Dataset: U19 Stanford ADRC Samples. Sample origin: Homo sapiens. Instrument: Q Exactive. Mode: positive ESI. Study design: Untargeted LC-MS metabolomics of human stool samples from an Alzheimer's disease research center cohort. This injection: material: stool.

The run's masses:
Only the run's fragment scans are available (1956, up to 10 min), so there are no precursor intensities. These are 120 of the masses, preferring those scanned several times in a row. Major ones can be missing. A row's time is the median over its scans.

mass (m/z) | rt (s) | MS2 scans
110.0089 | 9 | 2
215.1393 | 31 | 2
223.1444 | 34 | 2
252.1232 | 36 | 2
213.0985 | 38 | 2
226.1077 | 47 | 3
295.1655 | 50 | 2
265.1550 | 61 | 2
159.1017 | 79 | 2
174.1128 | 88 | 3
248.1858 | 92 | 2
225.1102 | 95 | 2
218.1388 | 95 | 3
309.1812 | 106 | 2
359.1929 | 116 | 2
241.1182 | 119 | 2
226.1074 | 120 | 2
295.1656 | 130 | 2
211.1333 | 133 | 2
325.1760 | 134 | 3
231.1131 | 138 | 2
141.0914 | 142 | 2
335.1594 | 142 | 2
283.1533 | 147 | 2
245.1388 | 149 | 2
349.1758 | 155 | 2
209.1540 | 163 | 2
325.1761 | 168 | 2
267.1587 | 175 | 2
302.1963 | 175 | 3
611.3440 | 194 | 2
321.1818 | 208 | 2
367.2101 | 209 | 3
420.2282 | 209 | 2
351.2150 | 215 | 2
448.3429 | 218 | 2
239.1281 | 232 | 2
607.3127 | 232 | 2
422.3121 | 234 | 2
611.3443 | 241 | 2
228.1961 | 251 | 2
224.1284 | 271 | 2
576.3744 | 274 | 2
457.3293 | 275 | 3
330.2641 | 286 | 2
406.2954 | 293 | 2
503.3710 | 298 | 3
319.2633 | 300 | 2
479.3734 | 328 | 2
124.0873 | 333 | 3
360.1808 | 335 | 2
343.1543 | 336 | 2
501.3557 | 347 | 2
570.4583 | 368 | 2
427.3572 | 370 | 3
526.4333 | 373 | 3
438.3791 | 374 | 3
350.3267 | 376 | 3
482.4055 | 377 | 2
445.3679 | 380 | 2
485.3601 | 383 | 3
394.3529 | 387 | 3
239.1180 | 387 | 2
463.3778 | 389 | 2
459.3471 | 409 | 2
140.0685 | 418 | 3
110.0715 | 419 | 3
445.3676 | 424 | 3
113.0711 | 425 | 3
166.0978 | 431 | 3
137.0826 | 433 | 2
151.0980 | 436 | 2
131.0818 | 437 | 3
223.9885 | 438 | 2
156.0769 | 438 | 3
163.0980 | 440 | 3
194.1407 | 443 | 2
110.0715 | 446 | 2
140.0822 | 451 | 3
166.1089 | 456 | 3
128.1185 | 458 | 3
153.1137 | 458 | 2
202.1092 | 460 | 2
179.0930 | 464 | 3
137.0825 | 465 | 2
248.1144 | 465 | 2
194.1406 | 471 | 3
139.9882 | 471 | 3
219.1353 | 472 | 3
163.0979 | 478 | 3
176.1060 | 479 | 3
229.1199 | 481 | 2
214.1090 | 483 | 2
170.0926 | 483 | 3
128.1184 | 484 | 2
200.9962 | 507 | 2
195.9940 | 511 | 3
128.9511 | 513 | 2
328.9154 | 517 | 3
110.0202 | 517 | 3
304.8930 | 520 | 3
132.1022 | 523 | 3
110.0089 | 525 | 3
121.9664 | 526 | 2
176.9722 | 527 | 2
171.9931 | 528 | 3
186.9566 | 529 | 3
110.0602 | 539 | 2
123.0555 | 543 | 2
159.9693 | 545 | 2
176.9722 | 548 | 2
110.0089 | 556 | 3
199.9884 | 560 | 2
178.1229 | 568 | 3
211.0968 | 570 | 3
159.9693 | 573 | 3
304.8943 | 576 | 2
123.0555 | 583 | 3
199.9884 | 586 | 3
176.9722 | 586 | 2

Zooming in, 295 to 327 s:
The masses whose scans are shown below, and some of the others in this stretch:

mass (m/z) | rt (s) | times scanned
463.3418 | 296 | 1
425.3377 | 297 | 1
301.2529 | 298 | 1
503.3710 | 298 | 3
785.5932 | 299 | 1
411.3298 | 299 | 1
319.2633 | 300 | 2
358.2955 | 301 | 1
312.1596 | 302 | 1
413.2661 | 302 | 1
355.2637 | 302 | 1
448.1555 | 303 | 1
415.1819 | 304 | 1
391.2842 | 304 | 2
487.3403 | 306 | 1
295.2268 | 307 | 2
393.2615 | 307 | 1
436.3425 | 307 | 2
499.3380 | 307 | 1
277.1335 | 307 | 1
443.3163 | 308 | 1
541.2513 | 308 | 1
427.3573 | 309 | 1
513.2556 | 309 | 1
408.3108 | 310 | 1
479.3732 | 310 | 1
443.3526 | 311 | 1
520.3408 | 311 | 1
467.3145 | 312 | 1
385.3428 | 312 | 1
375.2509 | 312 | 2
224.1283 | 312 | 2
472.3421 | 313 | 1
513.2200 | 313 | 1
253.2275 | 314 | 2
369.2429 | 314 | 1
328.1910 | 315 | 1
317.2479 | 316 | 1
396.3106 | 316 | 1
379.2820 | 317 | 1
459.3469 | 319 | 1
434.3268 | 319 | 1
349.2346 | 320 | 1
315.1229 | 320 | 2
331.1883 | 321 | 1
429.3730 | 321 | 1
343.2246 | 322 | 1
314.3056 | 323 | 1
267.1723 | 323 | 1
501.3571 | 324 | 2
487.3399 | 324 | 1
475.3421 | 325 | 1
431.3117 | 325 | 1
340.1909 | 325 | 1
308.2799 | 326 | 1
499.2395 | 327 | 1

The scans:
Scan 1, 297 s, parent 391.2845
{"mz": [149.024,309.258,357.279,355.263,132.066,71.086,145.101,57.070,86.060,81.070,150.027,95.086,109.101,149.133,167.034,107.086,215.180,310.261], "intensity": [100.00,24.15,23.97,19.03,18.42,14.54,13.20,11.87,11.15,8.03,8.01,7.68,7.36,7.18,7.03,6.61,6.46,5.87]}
Composition C24H39O4+; not identified further. Possibly formed in the source. Estimated probability 1.00.
Peaks:
- 57.070 C4H9+
- 71.086 C5H11+
- 81.070 C6H9+
- 95.086 C7H11+
- 107.086 C8H11+
- 109.101 C8H13+
- 145.101 C11H13+
- 149.024 C8H5O3+
- 149.133 C11H17+
- 167.034 C8H7O4+
- 215.180 C16H23+
- 309.258 C23H33+
- 355.263 C24H35O2+

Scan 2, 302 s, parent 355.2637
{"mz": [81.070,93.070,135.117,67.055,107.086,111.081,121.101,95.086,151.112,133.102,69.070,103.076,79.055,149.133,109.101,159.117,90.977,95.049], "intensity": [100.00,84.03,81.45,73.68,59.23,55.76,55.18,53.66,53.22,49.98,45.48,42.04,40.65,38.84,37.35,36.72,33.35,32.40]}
Composition C24H35O2+; not identified further. Possibly formed in the source. Estimated probability 0.90.
Peaks:
- 67.055 C5H7+
- 69.070 C5H9+
- 79.055 C6H7+
- 81.070 C6H9+
- 93.070 C7H9+
- 95.049 C6H7O+
- 95.086 C7H11+
- 103.076 C5H11O2+
- 107.086 C8H11+
- 109.101 C8H13+
- 111.081 C7H11O+
- 121.101 C9H13+
- 133.102 C10H13+
- 135.117 C10H15+
- 149.133 C11H17+
- 151.112 C10H15O+
- 159.117 C12H15+

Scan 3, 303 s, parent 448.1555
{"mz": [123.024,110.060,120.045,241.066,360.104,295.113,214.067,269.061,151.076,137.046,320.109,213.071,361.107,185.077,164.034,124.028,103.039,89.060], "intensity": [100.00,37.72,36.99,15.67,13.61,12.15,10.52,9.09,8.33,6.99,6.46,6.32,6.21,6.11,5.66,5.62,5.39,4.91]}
Tentative composition C26H23FNO5+. Estimated probability 0.72.
Peaks:
- 103.039 C4H7O3+
- 110.060 C6H8NO+
- 120.045 C7H6NO+
- 123.024 C7H4FO+
- 151.076 C9H11O2+
- 164.034 C8H6NO3+
- 185.077 C13H10F+
- 213.071 C14H10FO+
- 214.067 C13H9FNO+

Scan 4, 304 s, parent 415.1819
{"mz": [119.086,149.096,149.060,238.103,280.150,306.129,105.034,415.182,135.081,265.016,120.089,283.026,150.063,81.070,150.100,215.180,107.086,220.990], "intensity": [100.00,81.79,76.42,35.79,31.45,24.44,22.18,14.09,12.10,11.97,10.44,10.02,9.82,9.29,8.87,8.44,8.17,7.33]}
Small ions: 149.096 C10H13O+, 135.081 C9H11O+, 119.086 C9H11+, 107.086 C8H11+, 81.070 C6H9+. No confident formula. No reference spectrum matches.

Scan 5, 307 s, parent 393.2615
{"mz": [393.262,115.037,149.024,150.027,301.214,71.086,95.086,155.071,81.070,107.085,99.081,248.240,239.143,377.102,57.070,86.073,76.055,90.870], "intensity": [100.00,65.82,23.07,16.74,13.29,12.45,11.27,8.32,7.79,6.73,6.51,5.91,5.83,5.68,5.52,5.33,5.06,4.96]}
Ion C21H38NaO5+, likely [M+Na]+ of C21H38O5; structure open. Estimated probability 0.92.
Possible structures for C21H38O5 [M+Na]+ (probability):
- 0.07 2-(2,3-dihydroxypropoxy)octadeca-9,12-dienoic acid, CCCCCC=CCC=CCCCCCCC(OCC(O)CO)C(=O)O
- 0.04 3-(2,3-dihydroxypropoxy)octadeca-9,12-dienoic acid, CCCCCC=CCC=CCCCCCC(CC(=O)O)OCC(O)CO
- 0.89 not listed
Peaks:
- 57.070 C4H9+
- 71.086 C5H11+
- 81.070 C6H9+
- 95.086 C7H11+
- 99.081 C6H11O+
- 107.085 C8H11+
- 115.037 C3H8NaO3+
- 155.071 C8H11O3+
- 301.214 C18H30NaO2+
- 393.262 C21H38NaO5+ precursor

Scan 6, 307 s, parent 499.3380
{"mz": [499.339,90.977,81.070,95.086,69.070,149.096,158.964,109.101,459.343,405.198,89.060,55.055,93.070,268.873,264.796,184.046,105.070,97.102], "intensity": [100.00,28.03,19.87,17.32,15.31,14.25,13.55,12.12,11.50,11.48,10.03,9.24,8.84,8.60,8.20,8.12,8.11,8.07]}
Tentative composition C29H48NaO5+. Another ion of the same compound would help confirm this. Estimated probability 0.56.
Peaks:
- 55.055 C4H7+
- 69.070 C5H9+
- 81.070 C6H9+
- 93.070 C7H9+
- 95.086 C7H11+
- 97.102 C7H13+
- 105.070 C8H9+
- 109.101 C8H13+
- 149.096 C10H13O+
- 499.339 C29H48NaO5+ precursor

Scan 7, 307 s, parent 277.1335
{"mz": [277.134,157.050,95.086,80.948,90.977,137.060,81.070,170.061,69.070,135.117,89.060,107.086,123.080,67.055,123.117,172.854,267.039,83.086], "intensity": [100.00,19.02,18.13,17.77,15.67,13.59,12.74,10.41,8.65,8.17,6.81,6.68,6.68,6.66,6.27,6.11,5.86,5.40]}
Small ions: 135.117 C10H15+, 123.117 C9H15+, 123.080 C8H11O+, 107.086 C8H11+, 95.086 C7H11+, 89.060 C4H9O2+, 83.086 C6H11+, 81.070 C6H9+, 69.070 C5H9+, 67.055 C5H7+. Possible markers: 89.060 (polyethylene glycol unit). No confident formula. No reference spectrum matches.

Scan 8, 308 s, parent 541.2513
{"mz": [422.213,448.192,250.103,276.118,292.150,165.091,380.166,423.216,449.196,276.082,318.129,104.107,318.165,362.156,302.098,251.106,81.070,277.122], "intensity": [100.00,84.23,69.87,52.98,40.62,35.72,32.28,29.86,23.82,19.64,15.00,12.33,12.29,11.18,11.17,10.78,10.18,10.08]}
Composition C33H34FN2O4+; not identified further. Estimated probability 1.00. Class: Pyrroles.
Peaks:
- 81.070 C6H9+
- 104.107 C5H14NO+
- 165.091 C10H13O2+
- 250.103 C17H13FN+
- 276.082 C18H11FNO+
- 276.118 C19H15FN+
- 292.150 C20H19FN+
- 318.129 C21H17FNO+
- 318.165 C22H21FN+

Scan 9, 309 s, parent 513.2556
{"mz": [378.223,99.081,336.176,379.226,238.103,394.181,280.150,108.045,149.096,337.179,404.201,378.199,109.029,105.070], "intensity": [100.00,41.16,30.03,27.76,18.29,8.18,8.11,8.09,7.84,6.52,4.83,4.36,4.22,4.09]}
Tentative composition C32H34FN2O3+. Another ion of the same compound would help confirm this. Estimated probability 0.65.
Peaks:
- 99.081 C6H11O+
- 108.045 C6H6NO+
- 149.096 C10H13O+
- 238.103 C16H13FN+
- 280.150 C19H19FN+
- 404.201 C29H26NO+

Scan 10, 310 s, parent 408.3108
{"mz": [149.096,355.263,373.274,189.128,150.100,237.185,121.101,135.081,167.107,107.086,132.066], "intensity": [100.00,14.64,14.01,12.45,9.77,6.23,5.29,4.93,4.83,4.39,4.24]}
Ion C24H42NO4+, likely [M+NH4]+ of C24H38O4; structure open. Estimated probability 0.96.
Peaks:
- 107.086 C8H11+
- 121.101 C9H13+
- 135.081 C9H11O+
- 149.096 C10H13O+
- 167.107 C10H15O2+
- 189.128 C13H17O+
- 237.185 C15H25O2+
- 355.263 C24H35O2+
- 373.274 C24H37O3+

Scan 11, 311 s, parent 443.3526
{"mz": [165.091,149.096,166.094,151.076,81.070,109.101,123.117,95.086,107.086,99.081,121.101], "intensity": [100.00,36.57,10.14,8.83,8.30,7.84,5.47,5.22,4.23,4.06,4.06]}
Composition C29H47O3+; not identified further. Estimated probability 1.00.
Possible structures (probability):
- 0.14 13'-carboxy-alpha-tocopherol, Cc1c(C)c2c(c(C)c1O)CCC(C)(CCCC(C)CCCC(C)CCCC(C)C(=O)O)O2 as [M+H-H2O]+
- 0.13 CC(C)=CCCC(C)=CCCC(C)=CCCC(C)(O)CCc1c(C)c(O)c(C)c(C)c1O as [M+H]+
- 0.73 not listed
Peaks:
- 81.070 C6H9+
- 95.086 C7H11+
- 99.081 C6H11O+
- 107.086 C8H11+
- 109.101 C8H13+
- 121.101 C9H13+
- 123.117 C9H15+
- 149.096 C10H13O+
- 151.076 C9H11O2+
- 165.091 C10H13O2+

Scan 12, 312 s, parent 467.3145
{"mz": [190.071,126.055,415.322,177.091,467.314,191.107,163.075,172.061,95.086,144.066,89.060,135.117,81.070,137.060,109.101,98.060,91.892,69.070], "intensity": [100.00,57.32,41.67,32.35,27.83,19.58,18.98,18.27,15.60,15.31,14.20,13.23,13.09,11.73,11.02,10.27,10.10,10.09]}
Small ions: 172.061 C7H10NO4+, 144.066 C6H10NO3+, 135.117 C10H15+, 126.055 C6H8NO2+, 109.101 C8H13+, 98.060 C5H8NO+, 95.086 C7H11+, 89.060 C4H9O2+, 81.070 C6H9+, 69.070 C5H9+. No confident formula. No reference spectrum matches.

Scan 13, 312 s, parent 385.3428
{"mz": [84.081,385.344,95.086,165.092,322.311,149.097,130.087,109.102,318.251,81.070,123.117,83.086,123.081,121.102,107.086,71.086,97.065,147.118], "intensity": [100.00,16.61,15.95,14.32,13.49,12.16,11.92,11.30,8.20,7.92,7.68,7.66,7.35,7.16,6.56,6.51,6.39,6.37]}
Ion C22H45N2O3+, likely [M+H]+ of C22H44N2O3; structure open. Estimated probability 0.84. Class: Carboxylic acids and derivatives.
Possible structures for C22H44N2O3 [M+H]+ (probability):
- 0.27 2-amino-6-(hexadecanoylamino)hexanoic acid, CCCCCCCCCCCCCCCC(=O)NCCCCC(N)C(=O)O
- 0.07 Lys-C16:0, CCCCCCCCCCCCCCCC(=O)NC(CCCCN)C(=O)O
- 0.66 not listed
Peaks:
- 71.086 C5H11+
- 81.070 C6H9+
- 83.086 C6H11+
- 84.081 C5H10N+
- 95.086 C7H11+
- 97.065 C6H9O+
- 107.086 C8H11+
- 109.102 C8H13+
- 121.102 C9H13+
- 123.081 C8H11O+
- 123.117 C9H15+
- 130.087 C6H12NO2+
- 147.118 C11H15+
- 149.097 C10H13O+
- 165.092 C10H13O2+
- 322.311 C21H40NO+
- 385.344 C22H45N2O3+ precursor

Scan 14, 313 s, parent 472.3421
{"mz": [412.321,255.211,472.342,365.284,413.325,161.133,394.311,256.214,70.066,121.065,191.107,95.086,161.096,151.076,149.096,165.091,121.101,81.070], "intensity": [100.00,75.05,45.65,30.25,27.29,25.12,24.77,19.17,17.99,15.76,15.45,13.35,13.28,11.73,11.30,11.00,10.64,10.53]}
Composition C29H46NO4+; not identified further. Estimated probability 1.00.
Peaks:
- 70.066 C4H8N+
- 81.070 C6H9+
- 95.086 C7H11+
- 121.065 C8H9O+
- 121.101 C9H13+
- 149.096 C10H13O+
- 151.076 C9H11O2+
- 161.096 C11H13O+
- 161.133 C12H17+
- 165.091 C10H13O2+
- 191.107 C12H15O2+
- 255.211 C19H27+
- 365.284 C26H37O+
- 394.311 C27H40NO+
- 412.321 C27H42NO2+
- 472.342 C29H46NO4+ precursor

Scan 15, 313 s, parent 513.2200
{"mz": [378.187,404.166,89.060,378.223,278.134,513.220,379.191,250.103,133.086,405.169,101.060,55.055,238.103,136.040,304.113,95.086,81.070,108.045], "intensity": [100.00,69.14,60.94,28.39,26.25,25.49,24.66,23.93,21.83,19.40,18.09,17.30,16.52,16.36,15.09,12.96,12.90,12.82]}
Small ions: 133.086 C6H13O3+, 108.045 C6H6NO+, 101.060 C5H9O2+, 95.086 C7H11+, 89.060 C4H9O2+, 81.070 C6H9+, 55.055 C4H7+. Possible markers: 133.086 (polyethylene glycol unit), 89.060 (polyethylene glycol unit). No confident formula. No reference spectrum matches.

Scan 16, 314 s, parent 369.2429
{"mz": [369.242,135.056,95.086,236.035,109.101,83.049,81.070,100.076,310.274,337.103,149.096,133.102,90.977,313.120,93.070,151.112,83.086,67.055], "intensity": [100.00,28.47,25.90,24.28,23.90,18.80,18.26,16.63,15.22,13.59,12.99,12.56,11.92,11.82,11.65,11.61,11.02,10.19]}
Tentative composition C24H33O3+. Estimated probability 0.58.
Peaks:
- 67.055 C5H7+
- 81.070 C6H9+
- 83.049 C5H7O+
- 83.086 C6H11+
- 93.070 C7H9+
- 95.086 C7H11+
- 109.101 C8H13+
- 133.102 C10H13+
- 149.096 C10H13O+
- 151.112 C10H15O+
- 369.242 C24H33O3+ precursor

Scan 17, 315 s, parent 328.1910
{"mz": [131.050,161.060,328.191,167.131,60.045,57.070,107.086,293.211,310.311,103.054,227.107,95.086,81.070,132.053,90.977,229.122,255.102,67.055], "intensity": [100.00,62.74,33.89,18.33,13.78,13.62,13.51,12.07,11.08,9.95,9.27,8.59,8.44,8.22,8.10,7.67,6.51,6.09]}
Composition C20H26NO3+; not identified further. Estimated probability 1.00. Class: Benzodioxoles.
Peaks:
- 57.070 C4H9+
- 60.045 C2H6NO+
- 67.055 C5H7+
- 81.070 C6H9+
- 95.086 C7H11+
- 103.054 C8H7+
- 107.086 C8H11+
- 131.050 C9H7O+
- 161.060 C10H9O2+
- 227.107 C15H15O2+
- 229.122 C15H17O2+
- 255.102 C16H15O3+
- 328.191 C20H26NO3+ precursor

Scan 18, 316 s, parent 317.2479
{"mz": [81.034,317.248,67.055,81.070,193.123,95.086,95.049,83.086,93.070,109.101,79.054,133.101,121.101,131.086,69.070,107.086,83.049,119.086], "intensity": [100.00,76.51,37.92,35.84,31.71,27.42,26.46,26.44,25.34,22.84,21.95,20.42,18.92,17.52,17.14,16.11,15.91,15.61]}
Composition C21H33O2+; not identified further. Estimated probability 0.96.
Peaks:
- 67.055 C5H7+
- 69.070 C5H9+
- 79.054 C6H7+
- 81.034 C5H5O+
- 81.070 C6H9+
- 83.049 C5H7O+
- 83.086 C6H11+
- 93.070 C7H9+
- 95.049 C6H7O+
- 95.086 C7H11+
- 107.086 C8H11+
- 109.101 C8H13+
- 119.086 C9H11+
- 121.101 C9H13+
- 131.086 C10H11+
- 133.101 C10H13+
- 193.123 C12H17O2+
- 317.248 C21H33O2+ precursor

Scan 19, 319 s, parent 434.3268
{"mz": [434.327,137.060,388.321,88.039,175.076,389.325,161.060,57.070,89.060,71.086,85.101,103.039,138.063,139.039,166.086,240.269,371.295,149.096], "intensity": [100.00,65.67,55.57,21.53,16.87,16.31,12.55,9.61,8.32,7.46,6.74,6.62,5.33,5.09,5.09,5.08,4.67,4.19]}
Composition C26H44NO4+; not identified further. Estimated probability 0.99.
Peaks:
- 57.070 C4H9+
- 71.086 C5H11+
- 85.101 C6H13+
- 88.039 C3H6NO2+
- 103.039 C4H7O3+
- 137.060 C8H9O2+
- 139.039 C7H7O3+
- 149.096 C10H13O+
- 161.060 C10H9O2+
- 166.086 C9H12NO2+
- 175.076 C11H11O2+
- 240.269 C16H34N+
- 371.295 C25H39O2+
- 388.321 C25H42NO2+
- 434.327 C26H44NO4+ precursor

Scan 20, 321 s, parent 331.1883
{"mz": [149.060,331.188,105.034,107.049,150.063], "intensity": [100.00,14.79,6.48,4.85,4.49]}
Tentatively 2-(2-heptoxyethoxy)ethyl benzoate, CCCCCCCOCCOCCOC(=O)c1ccccc1 (C18H28O4, [M+Na]+). Estimated probability 0.64.
Possible structures for C18H28O4 [M+Na]+ (probability):
- 0.64 2-(2-heptoxyethoxy)ethyl benzoate, CCCCCCCOCCOCCOC(=O)c1ccccc1
- 0.36 not listed
Peaks:
- 105.034 C7H5O+
- 107.049 C7H7O+
- 149.060 C9H9O2+
- 331.188 C18H28NaO4+ precursor

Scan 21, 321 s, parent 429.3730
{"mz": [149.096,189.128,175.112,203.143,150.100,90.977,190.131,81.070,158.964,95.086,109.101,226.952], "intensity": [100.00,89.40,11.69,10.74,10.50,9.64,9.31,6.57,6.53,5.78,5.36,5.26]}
Composition C29H49O2+; not identified further. Estimated probability 1.00. Class: Prenol lipids.
Peaks:
- 81.070 C6H9+
- 95.086 C7H11+
- 109.101 C8H13+
- 149.096 C10H13O+
- 175.112 C12H15O+
- 189.128 C13H17O+
- 203.143 C14H19O+

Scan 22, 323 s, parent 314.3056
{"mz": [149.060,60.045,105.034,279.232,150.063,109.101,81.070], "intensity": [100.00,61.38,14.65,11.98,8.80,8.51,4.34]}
Composition C19H40NO2+; not identified further.

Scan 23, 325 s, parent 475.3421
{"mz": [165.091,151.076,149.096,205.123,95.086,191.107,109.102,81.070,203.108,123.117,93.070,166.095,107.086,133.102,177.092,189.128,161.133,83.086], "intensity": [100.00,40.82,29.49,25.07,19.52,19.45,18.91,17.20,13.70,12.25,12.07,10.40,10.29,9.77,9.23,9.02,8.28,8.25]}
Tentative composition C29H47O5+. Estimated probability 0.80.
Peaks:
- 81.070 C6H9+
- 83.086 C6H11+
- 93.070 C7H9+
- 95.086 C7H11+
- 107.086 C8H11+
- 109.102 C8H13+
- 123.117 C9H15+
- 133.102 C10H13+
- 149.096 C10H13O+
- 151.076 C9H11O2+
- 161.133 C12H17+
- 165.091 C10H13O2+
- 177.092 C11H13O2+
- 189.128 C13H17O+
- 191.107 C12H15O2+
- 203.108 C13H15O2+
- 205.123 C13H17O2+

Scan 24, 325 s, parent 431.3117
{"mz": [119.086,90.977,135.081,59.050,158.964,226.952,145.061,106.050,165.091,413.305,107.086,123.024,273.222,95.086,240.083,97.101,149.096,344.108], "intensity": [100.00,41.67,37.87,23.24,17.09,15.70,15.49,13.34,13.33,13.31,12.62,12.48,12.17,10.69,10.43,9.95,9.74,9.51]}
Ion C22H43N2O6+, likely [M+H]+ of C22H42N2O6; structure open. This scan alone may not settle the call. Estimated probability 0.92.
Peaks:
- 59.050 C3H7O+
- 95.086 C7H11+
- 97.101 C7H13+
- 106.050 C3H8NO3+
- 107.086 C8H11+
- 119.086 C9H11+
- 135.081 C9H11O+
- 145.061 C5H9N2O3+
- 149.096 C10H13O+
- 165.091 C10H13O2+
- 273.222 C19H29O+

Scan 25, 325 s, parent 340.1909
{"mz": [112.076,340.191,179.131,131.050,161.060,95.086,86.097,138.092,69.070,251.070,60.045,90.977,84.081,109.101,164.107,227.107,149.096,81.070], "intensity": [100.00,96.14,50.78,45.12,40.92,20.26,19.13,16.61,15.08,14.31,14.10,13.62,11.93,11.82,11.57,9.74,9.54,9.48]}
Composition C21H26NO3+; not identified further. Estimated probability 0.99.
Peaks:
- 60.045 C2H6NO+
- 69.070 C5H9+
- 81.070 C6H9+
- 84.081 C5H10N+
- 86.097 C5H12N+
- 95.086 C7H11+
- 109.101 C8H13+
- 112.076 C6H10NO+
- 131.050 C9H7O+
- 138.092 C8H12NO+
- 149.096 C10H13O+
- 161.060 C10H9O2+
- 164.107 C10H14NO+
- 179.131 C11H17NO+•
- 227.107 C15H15O2+
- 340.191 C21H26NO3+ precursor

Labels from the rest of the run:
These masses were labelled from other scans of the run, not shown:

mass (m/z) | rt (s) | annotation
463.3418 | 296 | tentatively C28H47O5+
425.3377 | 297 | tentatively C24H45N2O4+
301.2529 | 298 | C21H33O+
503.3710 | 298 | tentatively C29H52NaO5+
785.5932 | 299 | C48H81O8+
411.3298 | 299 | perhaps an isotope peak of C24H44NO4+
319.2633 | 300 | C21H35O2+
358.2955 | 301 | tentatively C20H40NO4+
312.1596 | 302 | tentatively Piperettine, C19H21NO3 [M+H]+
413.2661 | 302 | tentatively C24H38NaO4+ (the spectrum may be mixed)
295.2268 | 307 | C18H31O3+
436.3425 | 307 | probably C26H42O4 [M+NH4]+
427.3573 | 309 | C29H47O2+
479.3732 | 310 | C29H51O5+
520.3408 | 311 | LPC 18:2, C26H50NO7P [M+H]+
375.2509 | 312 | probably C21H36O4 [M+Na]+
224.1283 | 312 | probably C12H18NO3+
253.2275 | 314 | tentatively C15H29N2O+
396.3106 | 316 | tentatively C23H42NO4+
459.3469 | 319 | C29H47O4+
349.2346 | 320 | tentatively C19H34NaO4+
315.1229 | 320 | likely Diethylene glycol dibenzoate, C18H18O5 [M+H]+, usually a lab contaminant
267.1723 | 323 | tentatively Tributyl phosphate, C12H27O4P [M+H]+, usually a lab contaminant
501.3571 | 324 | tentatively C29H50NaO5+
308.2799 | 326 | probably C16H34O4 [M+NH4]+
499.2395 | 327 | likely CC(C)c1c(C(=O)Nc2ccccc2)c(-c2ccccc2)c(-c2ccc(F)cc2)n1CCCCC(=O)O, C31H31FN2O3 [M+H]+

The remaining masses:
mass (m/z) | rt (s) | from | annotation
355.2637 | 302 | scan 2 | C24H35O2+
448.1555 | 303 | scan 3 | tentatively C26H23FNO5+
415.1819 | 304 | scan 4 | unlabelled
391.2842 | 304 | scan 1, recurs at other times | C24H39O4+ (perhaps background, or a peak's tail)
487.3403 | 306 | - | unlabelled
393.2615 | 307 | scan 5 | probably C21H38O5 [M+Na]+
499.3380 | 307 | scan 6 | tentatively C29H48NaO5+
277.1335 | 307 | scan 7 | unlabelled
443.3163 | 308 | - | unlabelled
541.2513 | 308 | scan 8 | C33H34FN2O4+
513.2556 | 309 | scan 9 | tentatively C32H34FN2O3+
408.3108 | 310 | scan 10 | probably C24H38O4 [M+NH4]+
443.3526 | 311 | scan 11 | C29H47O3+
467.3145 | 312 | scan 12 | unlabelled
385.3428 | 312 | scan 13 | probably C22H44N2O3 [M+H]+
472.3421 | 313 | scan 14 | C29H46NO4+
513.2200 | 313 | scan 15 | unlabelled
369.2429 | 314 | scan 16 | tentatively C24H33O3+
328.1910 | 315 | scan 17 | C20H26NO3+
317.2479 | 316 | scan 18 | C21H33O2+
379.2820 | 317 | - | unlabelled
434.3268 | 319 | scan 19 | C26H44NO4+
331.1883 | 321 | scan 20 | tentatively 2-(2-heptoxyethoxy)ethyl benzoate, C18H28O4 [M+Na]+, usually a lab contaminant
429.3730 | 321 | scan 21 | C29H49O2+
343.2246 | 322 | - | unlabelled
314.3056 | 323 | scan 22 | probably C19H40NO2+
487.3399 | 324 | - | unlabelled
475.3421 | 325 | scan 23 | tentatively C29H47O5+
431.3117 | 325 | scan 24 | probably C22H42N2O6 [M+H]+
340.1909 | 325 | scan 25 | C21H26NO3+